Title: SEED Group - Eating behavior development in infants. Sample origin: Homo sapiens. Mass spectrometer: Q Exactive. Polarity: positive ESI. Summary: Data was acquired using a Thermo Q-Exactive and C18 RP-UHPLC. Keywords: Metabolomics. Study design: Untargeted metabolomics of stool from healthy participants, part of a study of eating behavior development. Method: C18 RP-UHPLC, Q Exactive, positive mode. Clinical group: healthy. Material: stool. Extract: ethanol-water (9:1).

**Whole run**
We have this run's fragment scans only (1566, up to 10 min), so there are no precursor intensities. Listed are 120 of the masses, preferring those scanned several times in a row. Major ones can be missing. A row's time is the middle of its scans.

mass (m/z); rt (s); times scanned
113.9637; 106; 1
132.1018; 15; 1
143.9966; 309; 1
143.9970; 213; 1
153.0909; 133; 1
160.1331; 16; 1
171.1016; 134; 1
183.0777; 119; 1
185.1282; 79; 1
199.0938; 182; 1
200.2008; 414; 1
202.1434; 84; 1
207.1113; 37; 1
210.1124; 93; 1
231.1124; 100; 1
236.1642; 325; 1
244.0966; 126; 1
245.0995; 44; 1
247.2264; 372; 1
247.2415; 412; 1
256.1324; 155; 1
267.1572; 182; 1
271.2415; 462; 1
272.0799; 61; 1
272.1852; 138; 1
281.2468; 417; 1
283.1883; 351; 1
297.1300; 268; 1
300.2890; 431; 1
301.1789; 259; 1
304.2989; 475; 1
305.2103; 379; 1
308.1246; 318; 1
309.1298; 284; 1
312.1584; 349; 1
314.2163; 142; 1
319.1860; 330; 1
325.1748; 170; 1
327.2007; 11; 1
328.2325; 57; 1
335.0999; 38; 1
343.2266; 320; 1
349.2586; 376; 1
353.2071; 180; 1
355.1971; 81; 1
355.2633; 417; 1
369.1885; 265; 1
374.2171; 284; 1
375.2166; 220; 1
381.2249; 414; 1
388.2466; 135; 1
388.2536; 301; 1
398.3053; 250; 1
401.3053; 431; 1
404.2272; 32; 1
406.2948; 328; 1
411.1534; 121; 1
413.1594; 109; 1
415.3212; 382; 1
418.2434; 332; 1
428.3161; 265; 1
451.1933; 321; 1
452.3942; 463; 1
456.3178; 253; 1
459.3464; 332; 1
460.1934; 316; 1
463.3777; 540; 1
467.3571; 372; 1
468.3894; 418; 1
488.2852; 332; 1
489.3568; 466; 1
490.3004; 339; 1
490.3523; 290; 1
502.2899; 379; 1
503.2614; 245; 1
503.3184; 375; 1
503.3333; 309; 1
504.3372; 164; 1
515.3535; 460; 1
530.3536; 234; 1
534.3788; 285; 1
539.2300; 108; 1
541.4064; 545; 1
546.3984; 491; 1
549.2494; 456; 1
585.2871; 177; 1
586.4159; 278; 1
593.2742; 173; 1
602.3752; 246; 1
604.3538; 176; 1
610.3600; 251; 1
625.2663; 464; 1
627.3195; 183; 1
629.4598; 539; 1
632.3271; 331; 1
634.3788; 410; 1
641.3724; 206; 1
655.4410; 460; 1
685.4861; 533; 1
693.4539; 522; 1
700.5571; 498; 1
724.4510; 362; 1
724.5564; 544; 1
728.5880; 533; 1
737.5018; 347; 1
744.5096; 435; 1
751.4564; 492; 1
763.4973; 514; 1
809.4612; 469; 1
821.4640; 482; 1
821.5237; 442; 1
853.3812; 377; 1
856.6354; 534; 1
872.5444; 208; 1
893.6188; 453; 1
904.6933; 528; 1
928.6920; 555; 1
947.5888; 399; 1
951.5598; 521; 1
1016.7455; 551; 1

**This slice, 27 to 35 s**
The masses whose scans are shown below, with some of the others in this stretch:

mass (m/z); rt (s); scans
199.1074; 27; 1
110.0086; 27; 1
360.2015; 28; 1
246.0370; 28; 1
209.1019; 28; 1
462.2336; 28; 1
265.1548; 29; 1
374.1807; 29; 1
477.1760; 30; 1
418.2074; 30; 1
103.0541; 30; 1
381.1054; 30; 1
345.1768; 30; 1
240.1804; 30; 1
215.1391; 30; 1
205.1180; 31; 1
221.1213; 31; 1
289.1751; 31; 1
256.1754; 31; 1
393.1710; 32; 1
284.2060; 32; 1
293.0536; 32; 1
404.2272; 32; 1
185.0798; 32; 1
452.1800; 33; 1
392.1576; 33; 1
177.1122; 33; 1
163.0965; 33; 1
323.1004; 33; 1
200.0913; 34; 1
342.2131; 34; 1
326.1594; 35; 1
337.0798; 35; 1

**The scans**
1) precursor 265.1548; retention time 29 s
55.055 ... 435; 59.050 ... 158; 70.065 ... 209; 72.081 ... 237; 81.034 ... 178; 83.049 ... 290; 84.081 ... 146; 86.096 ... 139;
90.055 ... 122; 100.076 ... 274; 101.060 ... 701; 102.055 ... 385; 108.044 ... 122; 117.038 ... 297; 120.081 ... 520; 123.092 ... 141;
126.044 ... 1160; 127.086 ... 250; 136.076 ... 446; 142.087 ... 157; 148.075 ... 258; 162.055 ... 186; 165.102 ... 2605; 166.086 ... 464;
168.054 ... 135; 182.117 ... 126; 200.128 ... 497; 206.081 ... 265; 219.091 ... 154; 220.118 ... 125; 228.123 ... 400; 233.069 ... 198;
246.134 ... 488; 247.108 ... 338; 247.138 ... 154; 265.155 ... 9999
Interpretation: Ion C14H21N2O3+, likely [M+H]+ of C14H20N2O3; structure open. A better scan would help confirm this.
Possible structures for C14H20N2O3 [M+H]+ (probability): Vorinostat, O=C(CCCCCCC(=O)Nc1ccccc1)NO 19%; CCc1cc(CC2(C(=O)O)CCCCC2=O)n(C)n1 5%; something else 76%
Annotated peaks: 55.055: C4H7+; 59.050: C3H7O+; 70.065: C4H8N+; 72.081: C4H10N+; 81.034: C5H5O+; 83.049: C5H7O+; 84.081: C5H10N+; 86.096: C5H12N+; 90.055: C3H8NO2+; 100.076: C5H10NO+; 101.060: C5H9O2+; 102.055: C4H8NO2+; 108.044: C6H6NO+; 120.081: C8H10N+; 123.092: C7H11N2+; 127.086: C6H11N2O+; 136.076: C8H10NO+; 142.087: C7H12NO2+; 148.075: C9H10NO+; 162.055: C9H8NO2+; 165.102: C9H13N2O+; 166.086: C9H12NO2+; 182.117: C10H16NO2+; 200.128: C10H18NO3+; 206.081: C11H12NO3+; 265.155: C14H21N2O3+ (precursor)

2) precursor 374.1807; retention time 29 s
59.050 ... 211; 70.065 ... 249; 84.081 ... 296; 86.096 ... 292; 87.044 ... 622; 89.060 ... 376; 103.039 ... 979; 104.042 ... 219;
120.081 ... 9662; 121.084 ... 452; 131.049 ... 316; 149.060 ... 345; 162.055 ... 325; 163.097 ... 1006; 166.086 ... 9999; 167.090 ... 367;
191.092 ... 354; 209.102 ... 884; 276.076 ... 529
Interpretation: Ion formula probably C17H28NO8+. This ion alone may not settle the call.
Annotated peaks: 87.044: C4H7O2+; 103.039: C4H7O3+; 120.081: C8H10N+; 163.097: C7H15O4+; 166.086: C9H12NO2+; 209.102: C8H17O6+

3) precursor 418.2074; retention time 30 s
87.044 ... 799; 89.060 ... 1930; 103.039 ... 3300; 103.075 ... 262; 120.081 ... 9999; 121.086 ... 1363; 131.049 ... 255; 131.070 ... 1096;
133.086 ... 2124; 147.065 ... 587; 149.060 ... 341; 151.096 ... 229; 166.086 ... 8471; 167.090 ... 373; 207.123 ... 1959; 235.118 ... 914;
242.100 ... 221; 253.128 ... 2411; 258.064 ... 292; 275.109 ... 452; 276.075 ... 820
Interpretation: Ranked ion formulas (unconfirmed): C19H32NO9+ 0.77. If right, neutral C19H28O9, [M+NH4]+. Under C19H32NO9+: fragments: 253.128 C10H21O7+, 235.118 C10H19O6+, 207.123 C9H19O5+, 166.086 C9H12NO2+, 147.065 C6H11O4+, 131.070 C6H11O3+, 103.039 C4H7O3+, 89.060 C4H9O2+, 87.044 C4H7O2+.

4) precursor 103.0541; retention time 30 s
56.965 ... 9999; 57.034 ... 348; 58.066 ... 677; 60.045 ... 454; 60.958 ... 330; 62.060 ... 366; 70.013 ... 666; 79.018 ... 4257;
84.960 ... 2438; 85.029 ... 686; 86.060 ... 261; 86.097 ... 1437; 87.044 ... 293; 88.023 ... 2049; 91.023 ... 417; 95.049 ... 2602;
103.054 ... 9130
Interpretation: No confident match or formula.

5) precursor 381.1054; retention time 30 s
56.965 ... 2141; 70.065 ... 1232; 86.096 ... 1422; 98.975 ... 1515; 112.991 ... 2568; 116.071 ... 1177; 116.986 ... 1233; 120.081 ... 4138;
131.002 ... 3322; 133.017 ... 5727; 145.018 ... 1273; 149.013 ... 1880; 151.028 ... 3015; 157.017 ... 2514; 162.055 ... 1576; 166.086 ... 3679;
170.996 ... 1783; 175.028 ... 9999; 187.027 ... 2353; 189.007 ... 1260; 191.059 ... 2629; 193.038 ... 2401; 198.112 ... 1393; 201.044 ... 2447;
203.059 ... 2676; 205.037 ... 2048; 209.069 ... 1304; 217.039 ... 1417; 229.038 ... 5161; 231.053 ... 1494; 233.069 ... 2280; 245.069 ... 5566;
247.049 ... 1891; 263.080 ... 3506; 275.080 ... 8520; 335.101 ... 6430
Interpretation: Ranked ion formulas (unconfirmed): C14H22ClN2O8+ 0.15. Precursor loses CH2O2 to 335.101, C6H12O6 to 201.044. By mass alone: 120.081 C8H10N+, 116.071 C5H10NO2+, 86.096 C5H12N+, 70.065 C4H8N+. Often a marker: 120.081 (phenylalanine immonium); isomers are possible.

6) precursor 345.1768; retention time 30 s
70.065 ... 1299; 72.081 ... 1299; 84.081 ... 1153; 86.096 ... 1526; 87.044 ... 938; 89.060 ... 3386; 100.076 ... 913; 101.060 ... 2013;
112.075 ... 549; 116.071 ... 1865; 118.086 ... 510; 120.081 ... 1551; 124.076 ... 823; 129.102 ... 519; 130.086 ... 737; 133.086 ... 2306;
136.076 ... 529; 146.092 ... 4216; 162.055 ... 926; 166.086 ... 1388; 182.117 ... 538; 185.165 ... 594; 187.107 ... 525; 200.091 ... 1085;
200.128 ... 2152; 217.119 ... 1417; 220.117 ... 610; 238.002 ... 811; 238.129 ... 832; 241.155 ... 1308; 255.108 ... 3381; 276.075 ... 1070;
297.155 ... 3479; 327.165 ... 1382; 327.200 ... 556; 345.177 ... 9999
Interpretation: Ion formula probably C14H25N4O6+.
Possible structures for C14H24N4O6 [M+H]+ (probability): CC(C)(N=NC(C)(C)C(=O)NCCC(=O)O)C(=O)NCCC(=O)O 14%; Gln-Pro-Thr, CC(O)C(NC(=O)C1CCCN1C(=O)C(N)CCC(N)=O)C(=O)O 4%; something else 82%
Annotated peaks: 70.065: C4H8N+; 72.081: C4H10N+; 84.081: C5H10N+; 86.096: C5H12N+; 87.044: C4H7O2+; 89.060: C4H9O2+; 100.076: C5H10NO+; 101.060: C5H9O2+; 112.075: C6H10NO+; 116.071: C5H10NO2+; 118.086: C5H12NO2+; 120.081: C8H10N+; 124.076: C7H10NO+; 129.102: C6H13N2O+; 130.086: C6H12NO2+; 136.076: C8H10NO+; 146.092: C5H12N3O2+; 162.055: C9H8NO2+; 166.086: C9H12NO2+; 182.117: C10H16NO2+; 185.165: C10H21N2O+; 187.107: C8H15N2O3+; 200.091: C9H14NO4+; 200.128: C10H18NO3+; 217.119: C9H17N2O4+; 220.117: C9H18NO5+; 238.129: C9H20NO6+; 241.155: C12H21N2O3+; 255.108: C10H15N4O4+; 297.155: C13H21N4O4+; 327.165: C14H23N4O5+; 345.177: C14H25N4O6+ (precursor)

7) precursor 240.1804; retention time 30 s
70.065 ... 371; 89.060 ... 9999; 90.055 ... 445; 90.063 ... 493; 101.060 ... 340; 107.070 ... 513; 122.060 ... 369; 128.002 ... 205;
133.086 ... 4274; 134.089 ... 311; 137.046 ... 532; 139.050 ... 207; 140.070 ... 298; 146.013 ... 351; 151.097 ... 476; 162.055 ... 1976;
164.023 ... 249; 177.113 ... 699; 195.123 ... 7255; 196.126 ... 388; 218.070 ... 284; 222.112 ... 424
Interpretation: Likely 3,6,9,12-Tetraoxatetradecan-1-ol, CCOCCOCCOCCOCCO (C10H22O5, [M+NH4]+). Class: Organooxygen compounds.
Possible structures for C10H22O5 [M+NH4]+ (probability): 3,6,9,12-Tetraoxatetradecan-1-ol, CCOCCOCCOCCOCCO 71%; something else 29%
Annotated peaks: 89.060: C4H9O2+; 107.070: C4H11O3+ (*OCCOCCO); 151.097: C6H15O4+ (*OCCOCCOCCO); 177.113: C8H17O4+; 195.123: C8H19O5+

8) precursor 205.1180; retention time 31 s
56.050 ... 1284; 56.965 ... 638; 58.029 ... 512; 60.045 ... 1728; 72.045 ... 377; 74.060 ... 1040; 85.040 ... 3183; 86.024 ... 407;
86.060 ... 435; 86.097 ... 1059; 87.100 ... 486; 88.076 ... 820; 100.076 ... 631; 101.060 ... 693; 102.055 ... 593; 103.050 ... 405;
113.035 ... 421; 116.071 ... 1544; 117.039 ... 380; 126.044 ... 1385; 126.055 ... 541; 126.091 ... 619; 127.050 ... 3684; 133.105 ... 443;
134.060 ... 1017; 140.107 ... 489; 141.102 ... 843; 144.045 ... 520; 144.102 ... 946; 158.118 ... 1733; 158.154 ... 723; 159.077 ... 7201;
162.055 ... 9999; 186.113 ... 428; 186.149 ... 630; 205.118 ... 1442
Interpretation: Ion C8H17N2O4+, likely [M+H]+ of C8H16N2O4; structure open.
Possible structures for C8H16N2O4 [M+H]+ (probability): N'-(2,2-diethoxyethyl)oxamide, CCOC(CNC(=O)C(N)=O)OCC 14%; something else 86%
Annotated peaks: 56.050: C3H6N+; 58.029: C2H4NO+; 60.045: C2H6NO+; 74.060: C3H8NO+; 85.040: C3H5N2O+; 86.024: C3H4NO2+; 86.060: C4H8NO+; 86.097: C5H12N+; 88.076: C4H10NO+; 100.076: C5H10NO+; 101.060: C5H9O2+; 102.055: C4H8NO2+; 103.050: C3H7N2O2+; 116.071: C5H10NO2+; 126.055: C6H8NO2+; 126.091: C7H12NO+; 127.050: C5H7N2O2+; 134.060: C8H8NO+; 141.102: C7H13N2O+; 144.102: C7H14NO2+; 159.077: C6H11N2O3+; 205.118: C8H17N2O4+ (precursor)

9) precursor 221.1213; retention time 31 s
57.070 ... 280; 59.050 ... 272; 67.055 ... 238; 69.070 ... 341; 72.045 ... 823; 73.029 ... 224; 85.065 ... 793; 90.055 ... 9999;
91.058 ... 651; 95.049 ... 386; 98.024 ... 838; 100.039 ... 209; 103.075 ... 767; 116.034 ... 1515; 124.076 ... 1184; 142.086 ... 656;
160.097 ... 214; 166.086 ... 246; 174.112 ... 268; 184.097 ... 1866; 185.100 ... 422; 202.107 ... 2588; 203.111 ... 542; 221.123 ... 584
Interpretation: Likely pantothenic acid, CC(C)(CO)C(O)C(=O)NCCC(=O)O (C9H17NO5, [M+H]+). The selected precursor is its M+1 isotope peak.

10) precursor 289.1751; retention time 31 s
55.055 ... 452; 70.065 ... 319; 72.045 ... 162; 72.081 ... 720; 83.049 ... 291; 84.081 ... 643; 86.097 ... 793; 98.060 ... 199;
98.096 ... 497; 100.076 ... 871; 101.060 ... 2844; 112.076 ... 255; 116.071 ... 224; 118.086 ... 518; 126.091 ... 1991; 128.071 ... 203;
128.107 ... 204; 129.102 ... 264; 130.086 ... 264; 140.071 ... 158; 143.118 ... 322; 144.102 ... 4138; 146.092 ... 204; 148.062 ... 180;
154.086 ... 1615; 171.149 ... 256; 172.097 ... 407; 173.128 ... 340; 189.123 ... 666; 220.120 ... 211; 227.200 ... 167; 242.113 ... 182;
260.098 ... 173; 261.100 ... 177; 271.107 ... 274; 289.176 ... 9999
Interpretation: Ion formula probably C13H25N2O5+.
Annotated peaks: 55.055: C4H7+; 70.065: C4H8N+; 72.081: C4H10N+; 83.049: C5H7O+; 84.081: C5H10N+; 86.097: C5H12N+; 98.060: C5H8NO+; 98.096: C6H12N+; 100.076: C5H10NO+; 101.060: C5H9O2+; 112.076: C6H10NO+; 116.071: C5H10NO2+; 118.086: C5H12NO2+; 126.091: C7H12NO+; 128.071: C6H10NO2+; 128.107: C7H14NO+; 129.102: C6H13N2O+; 130.086: C6H12NO2+; 143.118: C7H15N2O+; 144.102: C7H14NO2+; 154.086: C8H12NO2+; 171.149: C9H19N2O+; 172.097: C8H14NO3+; 173.128: C8H17N2O2+; 189.123: C8H17N2O3+; 289.176: C13H25N2O5+ (precursor)

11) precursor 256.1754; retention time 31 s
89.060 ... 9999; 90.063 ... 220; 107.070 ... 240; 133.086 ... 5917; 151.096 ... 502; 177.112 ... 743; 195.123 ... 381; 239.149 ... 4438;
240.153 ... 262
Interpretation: [M+NH4]+ of C10H22O6; probably pentaethylene glycol, OCCOCCOCCOCCOCCO or a near isomer.
Possible structures for C10H22O6 [M+NH4]+ (probability): pentaethylene glycol, OCCOCCOCCOCCOCCO 46%; something else 54%
Annotated peaks: 89.060: C4H9O2+; 151.096: C6H15O4+; 177.112: C8H17O4+; 239.149: C10H23O6+

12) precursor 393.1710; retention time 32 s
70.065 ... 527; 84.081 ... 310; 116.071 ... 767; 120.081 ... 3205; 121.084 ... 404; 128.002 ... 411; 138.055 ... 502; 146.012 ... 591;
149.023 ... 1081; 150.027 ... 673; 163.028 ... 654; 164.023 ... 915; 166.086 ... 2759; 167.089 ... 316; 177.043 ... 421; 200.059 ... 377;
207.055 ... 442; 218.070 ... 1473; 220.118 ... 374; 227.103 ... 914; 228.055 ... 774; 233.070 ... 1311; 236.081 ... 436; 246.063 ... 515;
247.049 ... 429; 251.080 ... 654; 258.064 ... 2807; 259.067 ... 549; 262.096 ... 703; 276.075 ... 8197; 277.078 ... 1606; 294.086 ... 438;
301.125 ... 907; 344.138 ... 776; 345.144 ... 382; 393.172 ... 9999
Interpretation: By mass alone: 120.081 C8H10N+, 116.071 C5H10NO2+, 70.065 C4H8N+. Often a marker: 120.081 (phenylalanine immonium); isomers are possible.

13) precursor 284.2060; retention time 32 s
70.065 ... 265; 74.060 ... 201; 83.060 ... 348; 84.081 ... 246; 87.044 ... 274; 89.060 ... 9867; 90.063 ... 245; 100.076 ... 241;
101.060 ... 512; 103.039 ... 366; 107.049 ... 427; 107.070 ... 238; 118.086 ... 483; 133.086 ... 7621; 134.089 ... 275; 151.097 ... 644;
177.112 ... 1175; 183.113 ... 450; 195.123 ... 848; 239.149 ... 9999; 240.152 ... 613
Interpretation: Tentatively 3,6,9,12,15-Pentaoxaheptadecan-1-ol, CCOCCOCCOCCOCCOCCO (C12H26O6, [M+NH4]+). Class: Organooxygen compounds.
Possible structures for C12H26O6 [M+NH4]+ (probability): 3,6,9,12,15-Pentaoxaheptadecan-1-ol, CCOCCOCCOCCOCCOCCO 54%; something else 46%
Annotated peaks: 89.060: C4H9O2+; 101.060: C5H9O2+; 107.049: C7H7O+; 151.097: C6H15O4+; 195.123: C8H19O5+; 239.149: C10H23O6+

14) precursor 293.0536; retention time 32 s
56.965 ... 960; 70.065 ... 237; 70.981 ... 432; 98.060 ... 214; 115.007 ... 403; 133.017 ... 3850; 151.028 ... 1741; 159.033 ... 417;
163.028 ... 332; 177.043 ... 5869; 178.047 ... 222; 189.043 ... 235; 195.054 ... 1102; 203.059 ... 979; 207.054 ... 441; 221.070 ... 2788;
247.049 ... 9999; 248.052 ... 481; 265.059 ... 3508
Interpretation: Reads as calcium adduct ion (CaC9H17O8+).

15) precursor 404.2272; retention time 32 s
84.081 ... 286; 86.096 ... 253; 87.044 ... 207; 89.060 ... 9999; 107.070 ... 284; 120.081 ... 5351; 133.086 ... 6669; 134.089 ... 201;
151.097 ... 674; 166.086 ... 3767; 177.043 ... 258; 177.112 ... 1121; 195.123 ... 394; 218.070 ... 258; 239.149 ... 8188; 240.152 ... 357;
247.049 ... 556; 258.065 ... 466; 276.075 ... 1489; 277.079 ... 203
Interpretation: Ranked ion formulas (unconfirmed): C19H34NO8+ 0.63. If right, neutral C19H30O8, [M+NH4]+. Under C19H34NO8+: fragment formulas: 239.149 C10H23O6+, 177.112 C8H17O4+, 166.086 C9H12NO2+, 151.097 C6H15O4+, 89.060 C4H9O2+.

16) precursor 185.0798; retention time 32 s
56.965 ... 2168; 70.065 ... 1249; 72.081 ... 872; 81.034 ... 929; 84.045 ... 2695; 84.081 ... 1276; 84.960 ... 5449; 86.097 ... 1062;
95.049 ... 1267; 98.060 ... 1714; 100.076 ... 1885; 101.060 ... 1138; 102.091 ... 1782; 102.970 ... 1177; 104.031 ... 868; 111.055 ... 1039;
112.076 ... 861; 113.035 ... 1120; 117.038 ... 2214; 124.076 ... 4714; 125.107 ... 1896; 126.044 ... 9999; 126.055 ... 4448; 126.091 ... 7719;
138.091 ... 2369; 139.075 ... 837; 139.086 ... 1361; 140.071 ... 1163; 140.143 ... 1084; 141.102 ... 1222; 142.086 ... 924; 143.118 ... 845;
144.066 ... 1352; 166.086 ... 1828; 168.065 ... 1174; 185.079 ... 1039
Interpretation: By mass alone: 144.066 C6H10NO3+, 124.076 C7H10NO+, 111.055 C5H7N2O+, 81.034 C5H5O+.

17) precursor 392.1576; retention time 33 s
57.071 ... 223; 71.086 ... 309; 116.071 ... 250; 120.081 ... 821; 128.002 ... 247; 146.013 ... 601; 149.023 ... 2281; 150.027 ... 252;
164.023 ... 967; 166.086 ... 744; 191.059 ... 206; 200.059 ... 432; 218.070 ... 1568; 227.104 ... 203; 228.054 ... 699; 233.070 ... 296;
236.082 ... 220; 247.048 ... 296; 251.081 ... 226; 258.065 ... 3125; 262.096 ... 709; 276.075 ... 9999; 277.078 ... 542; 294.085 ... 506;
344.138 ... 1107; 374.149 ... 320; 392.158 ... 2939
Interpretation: Ranked ion formulas (unconfirmed): C20H23N3NaO4+ 0.11. By mass alone: 120.081 C8H10N+.

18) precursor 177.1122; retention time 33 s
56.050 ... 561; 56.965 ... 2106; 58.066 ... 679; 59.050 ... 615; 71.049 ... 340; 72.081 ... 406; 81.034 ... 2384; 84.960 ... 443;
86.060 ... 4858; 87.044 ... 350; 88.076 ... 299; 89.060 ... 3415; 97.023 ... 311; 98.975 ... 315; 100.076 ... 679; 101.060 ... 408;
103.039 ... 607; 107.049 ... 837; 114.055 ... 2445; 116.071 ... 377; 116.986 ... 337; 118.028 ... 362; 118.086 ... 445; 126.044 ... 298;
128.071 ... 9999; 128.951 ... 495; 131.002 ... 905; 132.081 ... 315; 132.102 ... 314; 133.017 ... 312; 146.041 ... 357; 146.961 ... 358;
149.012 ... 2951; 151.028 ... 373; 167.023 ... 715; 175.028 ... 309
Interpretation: Ion C8H17O4+, likely [M+H]+ of C8H16O4; structure open. Some main peaks are unassigned, so the spectrum may be mixed.

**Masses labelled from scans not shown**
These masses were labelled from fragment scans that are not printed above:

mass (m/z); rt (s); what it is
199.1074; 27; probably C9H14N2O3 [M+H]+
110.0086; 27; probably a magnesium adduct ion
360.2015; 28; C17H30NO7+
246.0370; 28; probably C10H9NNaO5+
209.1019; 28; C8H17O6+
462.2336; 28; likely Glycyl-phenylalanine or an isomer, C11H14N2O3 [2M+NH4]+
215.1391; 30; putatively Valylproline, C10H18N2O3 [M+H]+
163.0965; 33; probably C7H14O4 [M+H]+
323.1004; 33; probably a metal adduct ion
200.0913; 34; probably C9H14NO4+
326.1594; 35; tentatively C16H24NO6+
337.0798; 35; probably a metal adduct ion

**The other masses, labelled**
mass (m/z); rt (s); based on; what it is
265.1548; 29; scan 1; probably C14H20N2O3 [M+H]+
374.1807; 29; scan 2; tentatively C17H28NO8+
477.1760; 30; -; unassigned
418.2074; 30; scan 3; unassigned
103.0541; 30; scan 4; unassigned
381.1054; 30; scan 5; unassigned
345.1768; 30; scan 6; tentatively C14H25N4O6+
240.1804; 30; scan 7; likely 3,6,9,12-Tetraoxatetradecan-1-ol, C10H22O5 [M+NH4]+, usually a lab contaminant
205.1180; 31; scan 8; probably C8H16N2O4 [M+H]+
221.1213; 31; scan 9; perhaps an isotope peak of C9H18NO5+
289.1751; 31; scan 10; tentatively C13H25N2O5+
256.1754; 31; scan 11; likely pentaethylene glycol or an isomer, C10H22O6 [M+NH4]+, usually a lab contaminant
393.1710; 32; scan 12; unassigned
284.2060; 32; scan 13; tentatively 3,6,9,12,15-Pentaoxaheptadecan-1-ol, C12H26O6 [M+NH4]+, usually a lab contaminant
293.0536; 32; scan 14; probably a calcium adduct ion
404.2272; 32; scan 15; unassigned
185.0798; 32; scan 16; unassigned
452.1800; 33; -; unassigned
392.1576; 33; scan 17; unassigned
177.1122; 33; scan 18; probably C8H16O4 [M+H]+ (the spectrum may be mixed)
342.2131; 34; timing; probably [2M+NH4]+ of the molecule that gives 163.0965 (C7H14O4)

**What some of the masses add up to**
- At 33 s, 2 masses probably come from one molecule, C7H14O4: 163.0965 [M+H]+ and 342.2131 [2M+NH4]+.